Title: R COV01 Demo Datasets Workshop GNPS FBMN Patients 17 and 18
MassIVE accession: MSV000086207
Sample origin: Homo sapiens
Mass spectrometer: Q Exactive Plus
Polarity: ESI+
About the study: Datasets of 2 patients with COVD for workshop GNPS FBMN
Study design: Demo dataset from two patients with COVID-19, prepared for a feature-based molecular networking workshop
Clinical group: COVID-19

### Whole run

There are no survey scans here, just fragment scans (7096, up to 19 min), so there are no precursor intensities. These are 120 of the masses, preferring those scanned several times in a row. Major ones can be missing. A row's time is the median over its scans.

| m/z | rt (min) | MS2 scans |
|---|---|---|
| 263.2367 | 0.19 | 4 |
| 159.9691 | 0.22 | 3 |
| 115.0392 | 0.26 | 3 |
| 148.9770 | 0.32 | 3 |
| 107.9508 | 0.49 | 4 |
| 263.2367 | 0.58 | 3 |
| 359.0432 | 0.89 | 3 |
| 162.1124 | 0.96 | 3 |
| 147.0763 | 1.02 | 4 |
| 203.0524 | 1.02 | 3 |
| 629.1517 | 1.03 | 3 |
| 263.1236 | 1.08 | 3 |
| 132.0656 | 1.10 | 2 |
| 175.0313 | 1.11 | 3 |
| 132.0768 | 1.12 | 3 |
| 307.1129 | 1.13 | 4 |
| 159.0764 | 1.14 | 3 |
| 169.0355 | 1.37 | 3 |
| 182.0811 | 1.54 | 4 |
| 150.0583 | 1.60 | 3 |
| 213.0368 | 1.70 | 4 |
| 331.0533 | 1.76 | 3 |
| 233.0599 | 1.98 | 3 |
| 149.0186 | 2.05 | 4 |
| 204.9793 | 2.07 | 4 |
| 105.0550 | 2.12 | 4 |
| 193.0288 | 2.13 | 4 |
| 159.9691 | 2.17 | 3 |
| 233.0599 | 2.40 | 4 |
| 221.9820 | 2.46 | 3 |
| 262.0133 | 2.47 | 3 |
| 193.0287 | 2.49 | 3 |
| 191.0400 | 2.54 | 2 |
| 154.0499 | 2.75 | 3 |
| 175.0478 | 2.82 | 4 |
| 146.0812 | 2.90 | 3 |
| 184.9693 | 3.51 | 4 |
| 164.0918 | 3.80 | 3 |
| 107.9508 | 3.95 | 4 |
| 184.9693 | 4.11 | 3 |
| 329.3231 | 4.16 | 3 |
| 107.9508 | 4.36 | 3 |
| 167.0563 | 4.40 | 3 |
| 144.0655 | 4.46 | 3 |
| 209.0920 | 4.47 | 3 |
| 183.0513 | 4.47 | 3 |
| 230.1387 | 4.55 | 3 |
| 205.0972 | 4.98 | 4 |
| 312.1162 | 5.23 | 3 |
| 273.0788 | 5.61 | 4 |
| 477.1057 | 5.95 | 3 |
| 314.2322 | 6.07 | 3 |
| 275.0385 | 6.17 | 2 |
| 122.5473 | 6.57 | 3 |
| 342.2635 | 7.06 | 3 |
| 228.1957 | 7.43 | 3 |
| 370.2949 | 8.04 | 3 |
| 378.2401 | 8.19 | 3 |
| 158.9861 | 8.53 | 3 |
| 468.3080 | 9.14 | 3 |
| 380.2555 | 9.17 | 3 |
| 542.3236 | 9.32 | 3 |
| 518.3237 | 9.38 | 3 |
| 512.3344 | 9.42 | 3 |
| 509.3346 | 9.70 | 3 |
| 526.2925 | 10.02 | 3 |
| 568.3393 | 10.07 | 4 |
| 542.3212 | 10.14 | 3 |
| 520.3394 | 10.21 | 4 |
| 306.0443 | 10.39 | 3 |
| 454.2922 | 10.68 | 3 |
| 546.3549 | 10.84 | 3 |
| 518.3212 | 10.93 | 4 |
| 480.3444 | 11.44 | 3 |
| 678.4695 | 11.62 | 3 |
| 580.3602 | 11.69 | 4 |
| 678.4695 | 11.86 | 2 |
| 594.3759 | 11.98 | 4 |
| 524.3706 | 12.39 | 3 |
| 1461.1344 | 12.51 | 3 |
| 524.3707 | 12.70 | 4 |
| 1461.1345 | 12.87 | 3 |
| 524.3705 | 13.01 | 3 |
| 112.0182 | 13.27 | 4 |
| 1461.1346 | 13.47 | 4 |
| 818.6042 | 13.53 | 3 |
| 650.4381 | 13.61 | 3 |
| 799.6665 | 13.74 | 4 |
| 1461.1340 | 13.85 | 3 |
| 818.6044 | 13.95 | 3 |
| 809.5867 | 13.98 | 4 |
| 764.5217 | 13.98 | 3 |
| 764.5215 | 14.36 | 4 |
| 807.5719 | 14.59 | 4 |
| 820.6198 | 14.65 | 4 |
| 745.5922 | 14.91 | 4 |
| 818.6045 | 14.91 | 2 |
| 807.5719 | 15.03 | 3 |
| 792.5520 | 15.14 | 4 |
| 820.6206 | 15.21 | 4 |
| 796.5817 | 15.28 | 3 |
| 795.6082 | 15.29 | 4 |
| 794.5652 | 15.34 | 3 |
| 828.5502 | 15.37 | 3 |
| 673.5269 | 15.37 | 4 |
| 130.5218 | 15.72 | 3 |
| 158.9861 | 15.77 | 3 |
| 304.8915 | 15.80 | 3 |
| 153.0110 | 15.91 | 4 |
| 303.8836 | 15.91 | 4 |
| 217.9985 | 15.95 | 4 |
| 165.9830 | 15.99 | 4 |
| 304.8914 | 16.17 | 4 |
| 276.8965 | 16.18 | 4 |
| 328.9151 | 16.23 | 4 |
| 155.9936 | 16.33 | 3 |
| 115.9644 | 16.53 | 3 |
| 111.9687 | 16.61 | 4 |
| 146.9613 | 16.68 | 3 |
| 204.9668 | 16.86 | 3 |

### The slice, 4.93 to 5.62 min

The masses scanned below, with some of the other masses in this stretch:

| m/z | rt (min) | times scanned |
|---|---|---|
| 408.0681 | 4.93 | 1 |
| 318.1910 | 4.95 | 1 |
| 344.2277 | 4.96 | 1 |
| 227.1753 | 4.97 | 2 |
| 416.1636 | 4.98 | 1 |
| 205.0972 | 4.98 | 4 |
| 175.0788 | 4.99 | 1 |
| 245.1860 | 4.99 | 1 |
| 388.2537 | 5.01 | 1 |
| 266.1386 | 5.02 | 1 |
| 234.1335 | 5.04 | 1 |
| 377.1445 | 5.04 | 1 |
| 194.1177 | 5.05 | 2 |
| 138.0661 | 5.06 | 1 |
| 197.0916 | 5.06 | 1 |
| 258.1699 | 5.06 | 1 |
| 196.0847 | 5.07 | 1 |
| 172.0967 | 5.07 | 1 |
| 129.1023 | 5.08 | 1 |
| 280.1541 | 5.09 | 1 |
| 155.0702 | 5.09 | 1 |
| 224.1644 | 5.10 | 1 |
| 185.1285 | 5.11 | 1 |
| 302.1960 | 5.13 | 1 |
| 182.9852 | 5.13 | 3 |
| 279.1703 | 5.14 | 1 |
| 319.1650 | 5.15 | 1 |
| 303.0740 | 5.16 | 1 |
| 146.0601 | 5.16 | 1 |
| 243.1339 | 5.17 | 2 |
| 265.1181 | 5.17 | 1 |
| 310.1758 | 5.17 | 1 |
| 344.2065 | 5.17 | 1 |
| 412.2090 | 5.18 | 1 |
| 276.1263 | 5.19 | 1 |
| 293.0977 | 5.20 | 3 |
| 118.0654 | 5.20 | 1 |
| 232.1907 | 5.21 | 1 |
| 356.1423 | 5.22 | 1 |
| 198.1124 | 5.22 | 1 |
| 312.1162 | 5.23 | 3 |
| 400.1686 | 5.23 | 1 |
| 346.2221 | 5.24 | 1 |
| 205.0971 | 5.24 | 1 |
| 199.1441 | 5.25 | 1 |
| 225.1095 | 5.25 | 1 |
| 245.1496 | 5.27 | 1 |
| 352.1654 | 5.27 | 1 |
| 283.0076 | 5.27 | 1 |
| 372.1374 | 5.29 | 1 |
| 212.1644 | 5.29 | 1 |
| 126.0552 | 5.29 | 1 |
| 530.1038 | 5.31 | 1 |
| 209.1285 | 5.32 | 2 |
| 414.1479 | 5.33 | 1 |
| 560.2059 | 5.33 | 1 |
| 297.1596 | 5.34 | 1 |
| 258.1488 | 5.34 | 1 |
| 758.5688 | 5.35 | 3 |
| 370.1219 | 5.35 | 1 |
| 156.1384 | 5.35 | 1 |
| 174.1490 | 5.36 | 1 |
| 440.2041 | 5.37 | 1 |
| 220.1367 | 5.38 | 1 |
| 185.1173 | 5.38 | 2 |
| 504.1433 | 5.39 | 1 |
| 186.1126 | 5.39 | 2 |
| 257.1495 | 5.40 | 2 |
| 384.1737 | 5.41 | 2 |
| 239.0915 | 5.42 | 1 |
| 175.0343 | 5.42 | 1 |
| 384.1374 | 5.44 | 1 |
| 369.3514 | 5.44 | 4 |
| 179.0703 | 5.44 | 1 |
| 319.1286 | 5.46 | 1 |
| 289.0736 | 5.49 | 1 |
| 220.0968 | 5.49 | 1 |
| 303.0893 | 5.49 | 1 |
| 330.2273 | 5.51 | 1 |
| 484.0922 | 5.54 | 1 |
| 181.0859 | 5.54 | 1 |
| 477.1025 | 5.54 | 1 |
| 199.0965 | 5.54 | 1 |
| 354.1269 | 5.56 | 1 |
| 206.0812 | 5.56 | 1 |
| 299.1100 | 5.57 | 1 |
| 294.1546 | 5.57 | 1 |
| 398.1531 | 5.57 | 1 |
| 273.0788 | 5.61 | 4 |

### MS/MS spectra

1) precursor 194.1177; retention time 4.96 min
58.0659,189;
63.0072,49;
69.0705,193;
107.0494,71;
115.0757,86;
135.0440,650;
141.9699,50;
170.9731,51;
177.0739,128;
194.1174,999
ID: Likely formula C11H15NO2 ([M+H]+, ion C11H16NO2+). Confidence 0.90.
Peak assignments:
  58.0659 = C3H8N+
  69.0705 = C5H9+
  107.0494 = C7H7O+ loss of C4H9NO
  115.0757 = C6H11O2+ loss of C5H5N
  135.0440 = C8H7O2+ loss of C3H9N
  194.1174 = C11H16NO2+ (precursor)

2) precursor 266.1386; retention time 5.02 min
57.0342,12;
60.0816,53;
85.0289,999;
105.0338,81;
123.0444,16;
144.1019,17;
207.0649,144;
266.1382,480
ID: [M]+ of Benzoyl-carnitine (C14H20NO4); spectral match. C[N+](C)(C)CC(CC(=O)O)OC(=O)c1ccccc1 A positional isomer or stereoisomer could give the same spectrum. Class: Benzenoids > Benzene and substituted derivatives.
Peak assignments:
  60.0816 = C3H10N+ protonated trimethylamine
  85.0289 = C4H5O2+ acylcarnitine marker
  105.0338 = C7H5O+ benzoyl
  123.0444 = C7H7O2+ (piece *OC(=O)c1ccccc1)
  144.1019 = C7H14NO2+
  207.0649 = C11H11O4+ (piece *CC(CC(=O)O)OC(=O)c1ccccc1)
  266.1382 = C14H20NO4+ (precursor)

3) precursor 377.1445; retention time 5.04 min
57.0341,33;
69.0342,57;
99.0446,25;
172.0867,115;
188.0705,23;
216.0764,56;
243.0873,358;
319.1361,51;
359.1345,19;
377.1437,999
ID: Putatively Riboflavin (C17H20N4O6, [M+H]+): n1c2c(O)nc(=O)nc-2n(CC(O)C(O)C(O)CO)c2cc(C)c(C)cc12. Class: Organoheterocyclic compounds > Pteridines and derivatives.
Peak assignments:
  57.0341 = C3H5O+
  69.0342 = C4H5O+
  99.0446 = C5H7O2+
  172.0867 = C10H10N3+
  216.0764 = C11H10N3O2+
  243.0873 = C11H15O6+
  377.1437 = C17H21N4O6+ (precursor)

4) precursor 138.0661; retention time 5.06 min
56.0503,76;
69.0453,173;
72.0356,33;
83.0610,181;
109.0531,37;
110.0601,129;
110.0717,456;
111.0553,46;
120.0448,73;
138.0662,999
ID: Composition C6H8N3O+; not identified further. Confidence 0.99.
Peak assignments:
  56.0503 = C3H6N+ loss of C3H2N2O
  69.0453 = C3H5N2+ loss of C3H3NO
  83.0610 = C4H7N2+ loss of C2HNO
  110.0717 = C5H8N3+ loss of CO
  111.0553 = C5H7N2O+ loss of HCN
  138.0662 = C6H8N3O+ (precursor)

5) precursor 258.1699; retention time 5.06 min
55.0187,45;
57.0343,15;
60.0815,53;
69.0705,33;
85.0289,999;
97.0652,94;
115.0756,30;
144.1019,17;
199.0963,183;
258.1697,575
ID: acylcarnitine; CAR 6:1; C13H23NO4; [M+H]+.
Peak assignments:
  55.0187 = C3H3O+
  60.0815 = C3H10N+
  85.0289 = C4H5O2+
  97.0652 = C6H9O+
  199.0963 = C10H15O4+ loss of C3H9N
  258.1697 = C13H24NO4+ (precursor)

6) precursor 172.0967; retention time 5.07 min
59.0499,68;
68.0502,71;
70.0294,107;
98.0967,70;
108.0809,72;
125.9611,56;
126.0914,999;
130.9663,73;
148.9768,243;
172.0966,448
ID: Composition C8H14NO3+; not identified further. Confidence 1.00.
Peak assignments:
  59.0499 = C3H7O+
  68.0502 = C4H6N+
  70.0294 = C3H4NO+
  98.0967 = C6H12N+ loss of C2H2O3
  108.0809 = C7H10N+ loss of CH2O2 + H2O
  126.0914 = C7H12NO+ loss of CH2O2
  172.0966 = C8H14NO3+ (precursor)

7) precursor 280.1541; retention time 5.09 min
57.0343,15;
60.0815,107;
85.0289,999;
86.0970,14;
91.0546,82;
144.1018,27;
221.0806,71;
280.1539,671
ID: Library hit: Phenylacetyl-carnitine; C15H22NO4; [M]+; C[N+](C)(C)CC(CC(=O)O)OC(=O)Cc1ccccc1.
Peak assignments:
  60.0815 = C3H10N+ protonated trimethylamine
  85.0289 = C4H5O2+ acylcarnitine marker
  91.0546 = C7H7+ benzyl/tropylium
  144.1018 = C7H14NO2+
  221.0806 = C12H13O4+ (piece *CC(CC(=O)O)OC(=O)Cc1ccccc1)
  280.1539 = C15H22NO4+ (precursor)

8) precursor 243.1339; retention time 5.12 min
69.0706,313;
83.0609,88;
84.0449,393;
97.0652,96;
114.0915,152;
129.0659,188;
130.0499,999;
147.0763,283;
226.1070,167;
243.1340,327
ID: Likely formula C11H18N2O4 ([M+H]+, ion C11H19N2O4+). Confidence 0.74. Likely class: Carboxylic acids and derivatives.
Peak assignments:
  69.0706 = C5H9+
  83.0609 = C4H7N2+
  84.0449 = C4H6NO+
  97.0652 = C6H9O+
  114.0915 = C6H12NO+
  129.0659 = C5H9N2O2+
  130.0499 = C5H8NO3+
  147.0763 = C5H11N2O3+ loss of C6H8O
  243.1340 = C11H19N2O4+ (precursor)

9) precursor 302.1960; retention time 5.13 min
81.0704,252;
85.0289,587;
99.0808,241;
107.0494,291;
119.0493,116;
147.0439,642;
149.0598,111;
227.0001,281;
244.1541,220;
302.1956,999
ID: Lipid: CAR 8:1;O (C15H27NO5, [M+H]+).
Peak assignments:
  81.0704 = C6H9+
  85.0289 = C4H5O2+
  99.0808 = C6H11O+
  107.0494 = C7H7O+
  119.0493 = C8H7O+
  147.0439 = C9H7O2+
  149.0598 = C9H9O2+
  302.1956 = C15H28NO5+ (precursor)

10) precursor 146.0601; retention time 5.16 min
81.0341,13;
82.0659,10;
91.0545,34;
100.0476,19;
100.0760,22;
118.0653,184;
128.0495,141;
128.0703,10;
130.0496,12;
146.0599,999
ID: Composition C9H8NO+; not identified further. May be an in-source fragment. Confidence 1.00.
Peak assignments:
  81.0341 = C5H5O+ loss of C4H3N
  91.0545 = C7H7+ loss of C2HNO
  118.0653 = C8H8N+ loss of CO
  128.0495 = C9H6N+ loss of H2O
  146.0599 = C9H8NO+ (precursor)

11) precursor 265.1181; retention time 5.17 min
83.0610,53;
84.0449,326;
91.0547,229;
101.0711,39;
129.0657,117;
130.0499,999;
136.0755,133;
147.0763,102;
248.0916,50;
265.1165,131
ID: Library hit: Phenylacetylglutamine; C13H16N2O4; [M+H]+; NC(=O)CCC(NC(=O)Cc1ccccc1)C(=O)O. (Organic acids and derivatives / Carboxylic acids and derivatives).
Peak assignments:
  83.0610 = C4H7N2+
  84.0449 = C4H6NO+
  91.0547 = C7H7+ benzyl/tropylium
  101.0711 = C4H9N2O+
  129.0657 = C5H9N2O2+
  130.0499 = C5H8NO3+ (piece *C(CCC(N)=O)C(=O)O)
  136.0755 = C8H10NO+ (piece *NC(=O)Cc1ccccc1)
  147.0763 = C5H11N2O3+ (piece *NC(CCC(N)=O)C(=O)O)
  248.0916 = C13H14NO4+ loss of NH3
  265.1165 = C13H17N2O4+ (precursor)

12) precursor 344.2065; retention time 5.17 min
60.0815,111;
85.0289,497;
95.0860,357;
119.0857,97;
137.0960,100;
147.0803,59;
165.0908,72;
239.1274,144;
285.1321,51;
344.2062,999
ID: acylcarnitine; CAR 10:2;O2; C17H29NO6; [M+H]+. The places of the oxygens and of any double bond are not determined.
Peak assignments:
  60.0815 = C3H10N+
  85.0289 = C4H5O2+
  95.0860 = C7H11+
  119.0857 = C9H11+
  137.0960 = C9H13O+
  147.0803 = C10H11O+
  165.0908 = C10H13O2+
  344.2062 = C17H30NO6+ (precursor)

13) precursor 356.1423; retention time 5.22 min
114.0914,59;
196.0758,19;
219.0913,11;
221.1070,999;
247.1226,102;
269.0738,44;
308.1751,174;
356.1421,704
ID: Likely formula C19H21N3O2S ([M+H]+, ion C19H22N3O2S+). Confidence 0.98. Likely class: Benzothiazepines.
Peak assignments:
  114.0914 = C6H12NO+
  221.1070 = C15H13N2+
  356.1421 = C19H22N3O2S+ (precursor)
Structure candidates for C19H21N3O2S [M+H]+, most likely first:
  O=S1c2ccccc2N=C(N2CCN(CCO)CC2)c2ccccc21 (in silico): 0.22
  something else: 0.78

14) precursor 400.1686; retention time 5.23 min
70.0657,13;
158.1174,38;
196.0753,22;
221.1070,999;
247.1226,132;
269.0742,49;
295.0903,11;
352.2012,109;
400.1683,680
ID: Quetiapine Sulfoxide, [O-][S+]1c2ccccc2N=C(N2CCN(CCOCCO)CC2)c2ccccc21; C21H25N3O3S, [M+H]+. No standard was run. Confidence 0.95. Likely class: Benzothiazepines.
Peak assignments:
  221.1070 = C15H13N2+
  269.0742 = C15H13N2OS+
  400.1683 = C21H26N3O3S+ (precursor)
Structure candidates for C21H25N3O3S [M+H]+, most likely first:
  Quetiapine Sulfoxide, [O-][S+]1c2ccccc2N=C(N2CCN(CCOCCO)CC2)c2ccccc21: 0.95
  something else: 0.05

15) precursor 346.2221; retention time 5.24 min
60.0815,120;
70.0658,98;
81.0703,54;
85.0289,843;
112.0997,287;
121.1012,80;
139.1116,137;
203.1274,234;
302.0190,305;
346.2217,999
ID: [M+H]+ of CAR 10:1;O2, C17H31NO6 (rule-based lipid annotation). Only the carbons, unsaturation and extra oxygens of the chain are known.
Peak assignments:
  60.0815 = C3H10N+
  70.0658 = C4H8N+
  81.0703 = C6H9+
  85.0289 = C4H5O2+
  121.1012 = C9H13+
  139.1116 = C9H15O+
  346.2217 = C17H32NO6+ (precursor)

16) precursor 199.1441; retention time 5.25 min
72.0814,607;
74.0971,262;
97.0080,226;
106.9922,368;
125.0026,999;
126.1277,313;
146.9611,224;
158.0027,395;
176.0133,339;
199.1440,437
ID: Ion formula probably C10H19N2O2+. Much of the strong signal is not assigned to this ion.

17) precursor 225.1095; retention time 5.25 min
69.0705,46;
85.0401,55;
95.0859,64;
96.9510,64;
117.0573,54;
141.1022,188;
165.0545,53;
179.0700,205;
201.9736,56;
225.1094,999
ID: Small ions: 95.0859 C7H11+, 69.0705 C5H9+.

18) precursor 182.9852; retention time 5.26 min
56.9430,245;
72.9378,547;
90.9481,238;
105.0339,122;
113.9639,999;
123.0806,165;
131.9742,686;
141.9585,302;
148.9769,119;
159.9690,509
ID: Likely inorganic or metal-containing ion. This scan alone may not settle the call. Confidence 0.78.

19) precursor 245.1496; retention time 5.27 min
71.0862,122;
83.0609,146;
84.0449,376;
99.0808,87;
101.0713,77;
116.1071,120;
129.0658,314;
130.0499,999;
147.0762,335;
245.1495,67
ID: [M+H]+ of C11H20N2O4; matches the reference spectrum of CCCCCC(=O)NC(CCC(N)=O)C(=O)O.
Peak assignments:
  71.0862 = C5H11+ (piece *CCCCC)
  83.0609 = C4H7N2+
  84.0449 = C4H6NO+
  99.0808 = C6H11O+ (piece *C(=O)CCCCC)
  101.0713 = C4H9N2O+
  116.1071 = C6H14NO+ (piece *NC(=O)CCCCC)
  129.0658 = C5H9N2O2+
  130.0499 = C5H8NO3+ (piece *C(CCC(N)=O)C(=O)O)
  147.0762 = C5H11N2O3+ (piece *NC(CCC(N)=O)C(=O)O)
  245.1495 = C11H21N2O4+ (precursor)

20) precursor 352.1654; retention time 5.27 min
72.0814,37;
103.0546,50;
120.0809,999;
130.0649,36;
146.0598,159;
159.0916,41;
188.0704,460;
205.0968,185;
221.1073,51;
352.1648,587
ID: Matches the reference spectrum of H-phe-trp-oh. Formula C20H21N3O3, ion [M+H]+, structure NC(Cc1ccccc1)C(=O)NC(Cc1c[nH]c2ccccc12)C(=O)O.
Peak assignments:
  103.0546 = C8H7+
  120.0809 = C8H10N+ phenylalanine immonium
  130.0649 = C9H8N+ indolylmethyl (quinolinium)
  146.0598 = C9H8NO+
  159.0916 = C10H11N2+ tryptophan immonium
  188.0704 = C11H10NO2+ (piece *C(Cc1c[nH]c2ccccc12)C(=O)O)
  205.0968 = C11H13N2O2+ (piece *NC(Cc1c[nH]c2ccccc12)C(=O)O)
  352.1648 = C20H22N3O3+ (precursor)

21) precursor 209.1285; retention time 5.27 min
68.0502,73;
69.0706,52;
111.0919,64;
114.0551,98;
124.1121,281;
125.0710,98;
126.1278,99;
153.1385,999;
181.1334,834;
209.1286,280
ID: Composition C11H17N2O2+; not identified further. Confidence 0.94.
Peak assignments:
  68.0502 = C4H6N+
  69.0706 = C5H9+
  111.0919 = C6H11N2+ loss of C5H6O2
  114.0551 = C5H8NO2+ loss of C6H9N
  124.1121 = C8H14N+ loss of C3H3NO2
  125.0710 = C6H9N2O+ loss of C5H8O
  126.1278 = C8H16N+ loss of C3HNO2
  153.1385 = C9H17N2+ loss of C2O2
  181.1334 = C10H17N2O+ loss of CO
  209.1286 = C11H17N2O2+ (precursor)

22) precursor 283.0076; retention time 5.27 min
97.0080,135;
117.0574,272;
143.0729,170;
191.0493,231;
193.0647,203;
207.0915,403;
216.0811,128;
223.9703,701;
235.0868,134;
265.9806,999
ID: Likely formula C11H11BrN2O2 ([M+H]+, ion C11H12BrN2O2+).

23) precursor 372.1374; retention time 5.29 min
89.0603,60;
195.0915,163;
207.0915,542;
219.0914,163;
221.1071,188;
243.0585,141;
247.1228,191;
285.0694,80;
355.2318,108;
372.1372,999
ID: Likely formula C19H21N3O3S ([M+H]+, ion C19H22N3O3S+). Confidence 0.89.
Peak assignments:
  195.0915 = C13H11N2+
  207.0915 = C14H11N2+
  219.0914 = C15H11N2+
  221.1071 = C15H13N2+
  243.0585 = C13H11N2OS+
  247.1228 = C17H15N2+
  285.0694 = C15H13N2O2S+ loss of C4H9NO
  372.1372 = C19H22N3O3S+ (precursor)
Structure candidates for C19H21N3O3S [M+H]+, most likely first:
  O=S1c2ccccc2N=C(N2CC[N+]([O-])(CCO)CC2)c2ccccc21 (in silico): 0.22
  something else: 0.78

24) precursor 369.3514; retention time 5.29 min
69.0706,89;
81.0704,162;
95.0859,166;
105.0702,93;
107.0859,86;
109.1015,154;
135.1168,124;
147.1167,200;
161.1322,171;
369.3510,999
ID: Composition C27H45+; not identified further. Confidence 1.00. Likely class: Steroids and steroid derivatives.
Peak assignments:
  69.0706 = C5H9+
  81.0704 = C6H9+
  95.0859 = C7H11+
  105.0702 = C8H9+
  107.0859 = C8H11+
  109.1015 = C8H13+
  135.1168 = C10H15+
  147.1167 = C11H15+
  161.1322 = C12H17+
  369.3510 = C27H45+ (precursor)
Structure candidates, most likely first:
  Cholestan-3-One, CC(C)CCCC(C)C1CCC2C3CCC4CC(=O)CCC4(C)C3CCC12C as [M+H-H2O]+: 0.18
  5-beta-cholestan-3-beta,6-beta-diol, CC(C)CCCC(C)C1CCC2C3CC(O)C4CC(O)CCC4(C)C3CCC12C as [M+H-2H2O]+: 0.07
  5beta-cholestane-3alpha,7alpha-diol, CC(C)CCCC(C)C1CCC2C3C(O)CC4CC(O)CCC4(C)C3CCC12C as [M+H-2H2O]+: 0.06
  5alpha-Hydroxycholesterol, CC(C)CCCC(C)C1CCC2C3CCC4(O)CC(O)CCC4(C)C3CCC12C as [M+H-2H2O]+: 0.06
  CC(C)CCCC(C)C1CCC2C3CCC4CC(O)CC(O)C4(C)C3CCC12C as [M+H-2H2O]+: 0.05
  something else: 0.58

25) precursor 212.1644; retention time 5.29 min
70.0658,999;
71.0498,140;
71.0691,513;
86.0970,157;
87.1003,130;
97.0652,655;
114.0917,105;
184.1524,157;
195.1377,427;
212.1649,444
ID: Composition C12H22NO2+; not identified further. Confidence 0.97.
Peak assignments:
  70.0658 = C4H8N+
  71.0498 = C4H7O+
  86.0970 = C5H12N+
  97.0652 = C6H9O+
  114.0917 = C6H12NO+ loss of C6H10O
  195.1377 = C12H19O2+ loss of NH3
  212.1649 = C12H22NO2+ (precursor)

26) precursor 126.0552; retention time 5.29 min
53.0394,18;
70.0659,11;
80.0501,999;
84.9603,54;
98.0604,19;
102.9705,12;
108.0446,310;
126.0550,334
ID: Composition C6H8NO2+; not identified further. Confidence 1.00.
Peak assignments:
  80.0501 = C5H6N+ loss of CH2O2
  108.0446 = C6H6NO+ loss of H2O
  126.0550 = C6H8NO2+ (precursor)

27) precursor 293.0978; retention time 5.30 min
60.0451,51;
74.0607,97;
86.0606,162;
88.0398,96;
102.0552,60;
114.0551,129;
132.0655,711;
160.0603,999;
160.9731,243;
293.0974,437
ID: C10H16N2O8, seen as [M+H]+. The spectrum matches EDTA, O=C(O)CN(CCN(CC(=O)O)CC(=O)O)CC(=O)O (MSI level 2). Isomers are not excluded.
Peak assignments:
  60.0451 = C2H6NO+
  74.0607 = C3H8NO+
  86.0606 = C4H8NO+
  88.0398 = C3H6NO2+
  102.0552 = C4H8NO2+
  114.0551 = C5H8NO2+
  132.0655 = C5H10NO3+
  160.0603 = C6H10NO4+ (piece *CCN(CC(=O)O)CC(=O)O)
  293.0974 = C10H17N2O8+ (precursor)

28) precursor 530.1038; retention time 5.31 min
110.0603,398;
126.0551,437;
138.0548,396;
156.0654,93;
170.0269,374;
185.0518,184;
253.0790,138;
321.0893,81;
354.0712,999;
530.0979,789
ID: Small ions: 138.0548 C7H8NO2+, 126.0551 C6H8NO2+, 110.0603 C6H8NO+.

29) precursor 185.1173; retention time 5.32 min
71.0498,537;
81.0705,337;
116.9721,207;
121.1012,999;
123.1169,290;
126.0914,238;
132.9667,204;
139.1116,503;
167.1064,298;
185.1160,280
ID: Composition C10H17O3+; not identified further. Confidence 1.00.
Peak assignments:
  71.0498 = C4H7O+
  81.0705 = C6H9+
  121.1012 = C9H13+ loss of CH2O2 + H2O
  123.1169 = C9H15+ loss of CH2O3
  139.1116 = C9H15O+ loss of CH2O2
  167.1064 = C10H15O2+ loss of H2O
  185.1160 = C10H17O3+ (precursor)

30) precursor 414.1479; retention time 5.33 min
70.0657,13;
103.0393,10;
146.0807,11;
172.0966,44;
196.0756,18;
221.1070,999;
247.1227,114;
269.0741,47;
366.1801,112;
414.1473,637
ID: Likely formula C21H23N3O4S ([M+H]+, ion C21H24N3O4S+). Confidence 0.97. Likely class: Benzothiazepines.
Peak assignments:
  172.0966 = C8H14NO3+
  221.1070 = C15H13N2+
  414.1473 = C21H24N3O4S+ (precursor)
Structure candidates for C21H23N3O4S [M+H]+, most likely first:
  O=C(O)COCCN1CCN(C2=Nc3ccccc3S(=O)c3ccccc32)CC1 (in silico): 0.20
  something else: 0.80

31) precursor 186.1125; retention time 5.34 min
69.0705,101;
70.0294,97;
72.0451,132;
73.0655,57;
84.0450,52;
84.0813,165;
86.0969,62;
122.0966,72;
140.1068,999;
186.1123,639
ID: Likely formula C9H15NO3 ([M+H]+, ion C9H16NO3+). Confidence 0.90. Likely class: Carboxylic acids and derivatives.
Peak assignments:
  69.0705 = C5H9+
  70.0294 = C3H4NO+
  72.0451 = C3H6NO+
  73.0655 = C4H9O+
  84.0450 = C4H6NO+
  84.0813 = C5H10N+
  86.0969 = C5H12N+
  122.0966 = C8H12N+ loss of CH2O2 + H2O
  140.1068 = C8H14NO+ loss of CH2O2
  186.1123 = C9H16NO3+ (precursor)

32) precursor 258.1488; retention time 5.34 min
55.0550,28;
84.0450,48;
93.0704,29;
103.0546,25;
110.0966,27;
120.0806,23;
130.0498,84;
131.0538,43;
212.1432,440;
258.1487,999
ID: Likely formula C16H19NO2 ([M+H]+, ion C16H20NO2+). Confidence 0.82.
Peak assignments:
  55.0550 = C4H7+
  84.0450 = C4H6NO+
  93.0704 = C7H9+
  103.0546 = C8H7+
  110.0966 = C7H12N+
  120.0806 = C8H10N+
  212.1432 = C15H18N+ loss of CH2O2
  258.1487 = C16H20NO2+ (precursor)

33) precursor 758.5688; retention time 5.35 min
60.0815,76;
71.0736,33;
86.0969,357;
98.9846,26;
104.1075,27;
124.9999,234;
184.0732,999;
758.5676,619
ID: phosphatidylcholine; PC 34:2; C42H80NO8P; [M+H]+.
Peak assignments:
  60.0815 = C3H10N+
  86.0969 = C5H12N+
  124.9999 = C2H6O4P+
  184.0732 = C5H15NO4P+
  758.5676 = C42H81NO8P+ (precursor)

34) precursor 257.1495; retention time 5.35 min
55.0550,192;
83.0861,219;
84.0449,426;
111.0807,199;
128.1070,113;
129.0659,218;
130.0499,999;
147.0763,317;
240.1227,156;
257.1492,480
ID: Likely formula C12H20N2O4 ([M+H]+, ion C12H21N2O4+). Confidence 0.74. Likely class: Carboxylic acids and derivatives.
Peak assignments:
  55.0550 = C4H7+
  83.0861 = C6H11+
  84.0449 = C4H6NO+
  111.0807 = C7H11O+
  128.1070 = C7H14NO+
  129.0659 = C5H9N2O2+
  130.0499 = C5H8NO3+
  147.0763 = C5H11N2O3+
  257.1492 = C12H21N2O4+ (precursor)
Structure candidates for C12H20N2O4 [M+H]+, most likely first:
  N(2)-[(2E)-3-methylhex-2-enoyl]-glutamine, CCCC(C)=CC(=O)NC(CCC(N)=O)C(=O)O: 0.17
  5-amino-2-(hept-2-enoylamino)-5-oxopentanoic acid, CCCCC=CC(=O)NC(CCC(N)=O)C(=O)O (in silico): 0.06
  something else: 0.77

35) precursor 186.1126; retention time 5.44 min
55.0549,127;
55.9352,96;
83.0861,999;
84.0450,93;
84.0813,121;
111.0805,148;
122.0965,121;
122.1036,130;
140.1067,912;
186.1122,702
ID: Composition C9H16NO3+; not identified further. Confidence 0.98. Likely class: Carboxylic acids and derivatives.
Peak assignments:
  55.0549 = C4H7+
  83.0861 = C6H11+
  84.0450 = C4H6NO+
  84.0813 = C5H10N+
  111.0805 = C7H11O+ loss of C2H5NO2
  122.0965 = C8H12N+ loss of CH2O2 + H2O
  140.1067 = C8H14NO+ loss of CH2O2
  186.1122 = C9H16NO3+ (precursor)
Structure candidates for C9H15NO3 [M+H]+, most likely first:
  N-[(3E)-hept-3-enoyl]glycine, CCCC=CCC(=O)NCC(=O)O: 0.28
  something else: 0.72

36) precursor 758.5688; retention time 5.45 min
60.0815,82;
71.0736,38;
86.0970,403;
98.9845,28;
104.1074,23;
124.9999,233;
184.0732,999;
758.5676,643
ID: PC 34:2, C42H80NO8P, [M+H]+; phosphatidylcholine by its class-specific fragments. Sum composition; the individual chains are not resolved.
Peak assignments:
  60.0815 = C3H10N+
  86.0970 = C5H12N+
  124.9999 = C2H6O4P+
  184.0732 = C5H15NO4P+
  758.5676 = C42H81NO8P+ (precursor)

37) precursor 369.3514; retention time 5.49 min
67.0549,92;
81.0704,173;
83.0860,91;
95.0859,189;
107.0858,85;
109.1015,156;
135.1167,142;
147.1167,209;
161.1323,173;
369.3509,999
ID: Composition C27H45+; not identified further. Confidence 1.00. Likely class: Steroids and steroid derivatives.
Peak assignments:
  67.0549 = C5H7+
  81.0704 = C6H9+
  83.0860 = C6H11+
  95.0859 = C7H11+
  107.0858 = C8H11+
  109.1015 = C8H13+
  135.1167 = C10H15+
  147.1167 = C11H15+
  161.1323 = C12H17+
  369.3509 = C27H45+ (precursor)
Structure candidates, most likely first:
  Cholestan-3-One, CC(C)CCCC(C)C1CCC2C3CCC4CC(=O)CCC4(C)C3CCC12C as [M+H-H2O]+: 0.18
  5-beta-cholestan-3-beta,6-beta-diol, CC(C)CCCC(C)C1CCC2C3CC(O)C4CC(O)CCC4(C)C3CCC12C as [M+H-2H2O]+: 0.07
  5beta-cholestane-3alpha,7alpha-diol, CC(C)CCCC(C)C1CCC2C3C(O)CC4CC(O)CCC4(C)C3CCC12C as [M+H-2H2O]+: 0.06
  5alpha-Hydroxycholesterol, CC(C)CCCC(C)C1CCC2C3CCC4(O)CC(O)CCC4(C)C3CCC12C as [M+H-2H2O]+: 0.06
  CC(C)CCCC(C)C1CCC2C3CCC4CC(O)CC(O)C4(C)C3CCC12C as [M+H-2H2O]+: 0.05
  something else: 0.58

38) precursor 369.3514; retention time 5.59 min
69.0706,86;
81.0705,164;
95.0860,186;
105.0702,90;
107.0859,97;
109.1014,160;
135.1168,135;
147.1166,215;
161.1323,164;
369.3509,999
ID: Composition C27H45+; not identified further. Confidence 1.00. Likely class: Steroids and steroid derivatives.
Peak assignments:
  69.0706 = C5H9+
  81.0705 = C6H9+
  95.0860 = C7H11+
  105.0702 = C8H9+
  107.0859 = C8H11+
  109.1014 = C8H13+
  135.1168 = C10H15+
  147.1166 = C11H15+
  161.1323 = C12H17+
  369.3509 = C27H45+ (precursor)
Structure candidates, most likely first:
  Cholestan-3-One, CC(C)CCCC(C)C1CCC2C3CCC4CC(=O)CCC4(C)C3CCC12C as [M+H-H2O]+: 0.18
  5-beta-cholestan-3-beta,6-beta-diol, CC(C)CCCC(C)C1CCC2C3CC(O)C4CC(O)CCC4(C)C3CCC12C as [M+H-2H2O]+: 0.07
  5beta-cholestane-3alpha,7alpha-diol, CC(C)CCCC(C)C1CCC2C3C(O)CC4CC(O)CCC4(C)C3CCC12C as [M+H-2H2O]+: 0.06
  5alpha-Hydroxycholesterol, CC(C)CCCC(C)C1CCC2C3CCC4(O)CC(O)CCC4(C)C3CCC12C as [M+H-2H2O]+: 0.06
  CC(C)CCCC(C)C1CCC2C3CCC4CC(O)CC(O)C4(C)C3CCC12C as [M+H-2H2O]+: 0.05
  something else: 0.58

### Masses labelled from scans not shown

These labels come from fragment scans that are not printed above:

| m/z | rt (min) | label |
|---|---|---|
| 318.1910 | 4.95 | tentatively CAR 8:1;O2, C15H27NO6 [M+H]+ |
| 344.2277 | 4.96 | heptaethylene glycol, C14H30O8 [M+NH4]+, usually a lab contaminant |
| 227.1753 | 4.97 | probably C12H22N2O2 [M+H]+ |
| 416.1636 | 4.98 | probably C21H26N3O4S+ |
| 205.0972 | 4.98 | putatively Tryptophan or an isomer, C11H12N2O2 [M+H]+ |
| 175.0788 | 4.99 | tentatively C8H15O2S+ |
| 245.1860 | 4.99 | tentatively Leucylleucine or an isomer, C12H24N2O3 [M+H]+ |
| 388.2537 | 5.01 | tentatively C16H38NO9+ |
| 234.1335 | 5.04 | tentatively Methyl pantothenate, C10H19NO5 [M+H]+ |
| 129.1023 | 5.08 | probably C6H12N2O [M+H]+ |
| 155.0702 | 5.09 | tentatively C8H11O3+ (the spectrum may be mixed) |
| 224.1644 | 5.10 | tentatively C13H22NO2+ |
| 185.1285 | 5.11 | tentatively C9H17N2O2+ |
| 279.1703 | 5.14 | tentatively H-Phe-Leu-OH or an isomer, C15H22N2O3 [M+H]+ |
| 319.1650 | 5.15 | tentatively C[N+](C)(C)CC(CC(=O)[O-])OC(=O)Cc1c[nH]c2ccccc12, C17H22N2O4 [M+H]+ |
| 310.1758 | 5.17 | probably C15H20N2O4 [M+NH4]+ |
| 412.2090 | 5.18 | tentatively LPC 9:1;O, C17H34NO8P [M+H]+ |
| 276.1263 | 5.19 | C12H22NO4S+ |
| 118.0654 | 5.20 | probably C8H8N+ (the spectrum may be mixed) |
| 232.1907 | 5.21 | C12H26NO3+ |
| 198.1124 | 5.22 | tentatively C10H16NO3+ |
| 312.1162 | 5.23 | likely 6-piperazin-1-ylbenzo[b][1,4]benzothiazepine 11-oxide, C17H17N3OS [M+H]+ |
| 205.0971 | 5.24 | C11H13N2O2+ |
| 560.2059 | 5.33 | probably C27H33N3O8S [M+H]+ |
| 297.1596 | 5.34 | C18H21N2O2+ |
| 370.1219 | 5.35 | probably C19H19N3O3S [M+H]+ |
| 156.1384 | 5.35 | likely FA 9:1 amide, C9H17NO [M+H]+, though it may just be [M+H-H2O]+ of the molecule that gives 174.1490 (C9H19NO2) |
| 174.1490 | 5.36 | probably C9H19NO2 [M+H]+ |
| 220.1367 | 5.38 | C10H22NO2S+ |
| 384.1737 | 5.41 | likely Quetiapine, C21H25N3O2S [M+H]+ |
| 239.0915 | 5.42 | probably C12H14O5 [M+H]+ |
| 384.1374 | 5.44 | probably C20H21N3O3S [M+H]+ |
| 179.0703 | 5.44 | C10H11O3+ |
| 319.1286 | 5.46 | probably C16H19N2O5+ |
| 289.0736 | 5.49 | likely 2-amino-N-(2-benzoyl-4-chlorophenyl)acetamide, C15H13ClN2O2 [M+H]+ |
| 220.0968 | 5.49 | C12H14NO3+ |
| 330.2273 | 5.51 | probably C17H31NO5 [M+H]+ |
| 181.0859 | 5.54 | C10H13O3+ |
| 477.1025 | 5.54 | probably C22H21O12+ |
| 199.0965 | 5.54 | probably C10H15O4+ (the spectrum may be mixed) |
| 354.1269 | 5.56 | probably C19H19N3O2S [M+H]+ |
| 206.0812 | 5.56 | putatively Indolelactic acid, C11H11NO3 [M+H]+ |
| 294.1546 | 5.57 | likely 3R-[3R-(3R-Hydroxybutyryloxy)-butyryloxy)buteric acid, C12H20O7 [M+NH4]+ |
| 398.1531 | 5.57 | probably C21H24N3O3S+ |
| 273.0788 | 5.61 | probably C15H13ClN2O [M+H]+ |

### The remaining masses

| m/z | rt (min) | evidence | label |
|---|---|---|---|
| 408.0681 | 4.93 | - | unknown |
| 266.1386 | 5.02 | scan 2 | putatively Benzoyl-carnitine, C14H20NO4 [M]+ |
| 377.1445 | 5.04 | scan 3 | putatively Riboflavin, C17H20N4O6 [M+H]+ |
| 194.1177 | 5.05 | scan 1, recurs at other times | probably C11H15NO2 [M+H]+ (perhaps background, or a peak's tail) |
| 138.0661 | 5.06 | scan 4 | C6H8N3O+ |
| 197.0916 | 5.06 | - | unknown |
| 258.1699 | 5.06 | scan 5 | CAR 6:1, C13H23NO4 [M+H]+ |
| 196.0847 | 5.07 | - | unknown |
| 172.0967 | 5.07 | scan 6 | C8H14NO3+ |
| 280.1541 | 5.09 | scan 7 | putatively Phenylacetyl-carnitine, C15H22NO4 [M]+ |
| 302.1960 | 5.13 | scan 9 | CAR 8:1;O, C15H27NO5 [M+H]+ |
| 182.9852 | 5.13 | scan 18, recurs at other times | probably an inorganic or metal-containing ion (perhaps background, or a peak's tail) |
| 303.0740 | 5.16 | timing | probably [M+K]+ of the molecule that gives 265.1181 (putatively Phenylacetylglutamine) |
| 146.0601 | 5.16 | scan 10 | C9H8NO+ |
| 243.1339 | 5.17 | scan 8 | probably C11H18N2O4 [M+H]+ |
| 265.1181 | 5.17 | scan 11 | putatively Phenylacetylglutamine, C13H16N2O4 [M+H]+ |
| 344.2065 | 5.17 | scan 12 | CAR 10:2;O2, C17H29NO6 [M+H]+ |
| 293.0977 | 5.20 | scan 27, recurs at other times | putatively EDTA, C10H16N2O8 [M+H]+, usually a lab contaminant (perhaps background, or a peak's tail) |
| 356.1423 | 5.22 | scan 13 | probably C19H21N3O2S [M+H]+ |
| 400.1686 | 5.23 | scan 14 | Quetiapine Sulfoxide, C21H25N3O3S [M+H]+ |
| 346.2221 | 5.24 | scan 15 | CAR 10:1;O2, C17H31NO6 [M+H]+ |
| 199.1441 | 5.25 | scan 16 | tentatively C10H19N2O2+ (the spectrum may be mixed) |
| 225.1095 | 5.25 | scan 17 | unknown |
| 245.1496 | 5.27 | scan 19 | putatively CCCCCC(=O)NC(CCC(N)=O)C(=O)O, C11H20N2O4 [M+H]+ |
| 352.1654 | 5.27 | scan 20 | putatively H-phe-trp-oh, C20H21N3O3 [M+H]+ |
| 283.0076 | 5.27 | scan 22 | probably C11H11BrN2O2 [M+H]+ |
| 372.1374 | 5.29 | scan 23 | probably C19H21N3O3S [M+H]+ |
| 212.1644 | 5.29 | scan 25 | C12H22NO2+ |
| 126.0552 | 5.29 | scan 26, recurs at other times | C6H8NO2+ (perhaps background, or a peak's tail) |
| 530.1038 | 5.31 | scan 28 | unknown |
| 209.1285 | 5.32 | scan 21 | C11H17N2O2+ |
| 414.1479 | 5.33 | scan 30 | probably C21H23N3O4S [M+H]+ |
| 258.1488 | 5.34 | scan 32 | probably C16H19NO2 [M+H]+ |
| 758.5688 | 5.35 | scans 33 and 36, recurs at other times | PC 34:2, C42H80NO8P [M+H]+ (perhaps background, or a peak's tail) |
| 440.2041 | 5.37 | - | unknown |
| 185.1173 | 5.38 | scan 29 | C10H17O3+ |
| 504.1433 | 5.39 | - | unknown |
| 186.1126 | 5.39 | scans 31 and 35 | probably C9H15NO3 [M+H]+ |
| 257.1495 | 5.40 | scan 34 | probably C12H20N2O4 [M+H]+ |
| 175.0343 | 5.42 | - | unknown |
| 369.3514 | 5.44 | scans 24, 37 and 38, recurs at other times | C27H45+ (perhaps background, or a peak's tail) |
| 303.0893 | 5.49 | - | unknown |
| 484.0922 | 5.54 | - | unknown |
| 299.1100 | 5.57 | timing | probably [M+Na]+ of the molecule that gives 294.1546 (C12H20O7) |

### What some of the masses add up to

- At 5.17 min, 2 masses probably come from one molecule, putatively Phenylacetylglutamine (C13H16N2O4): 265.1181 [M+H]+ and 303.0740 [M+K]+.
- At 5.57 min, 2 masses probably come from one molecule, likely 3R-[3R-(3R-Hydroxybutyryloxy)-butyryloxy)buteric acid (C12H20O7): 294.1546 [M+NH4]+ and 299.1100 [M+Na]+.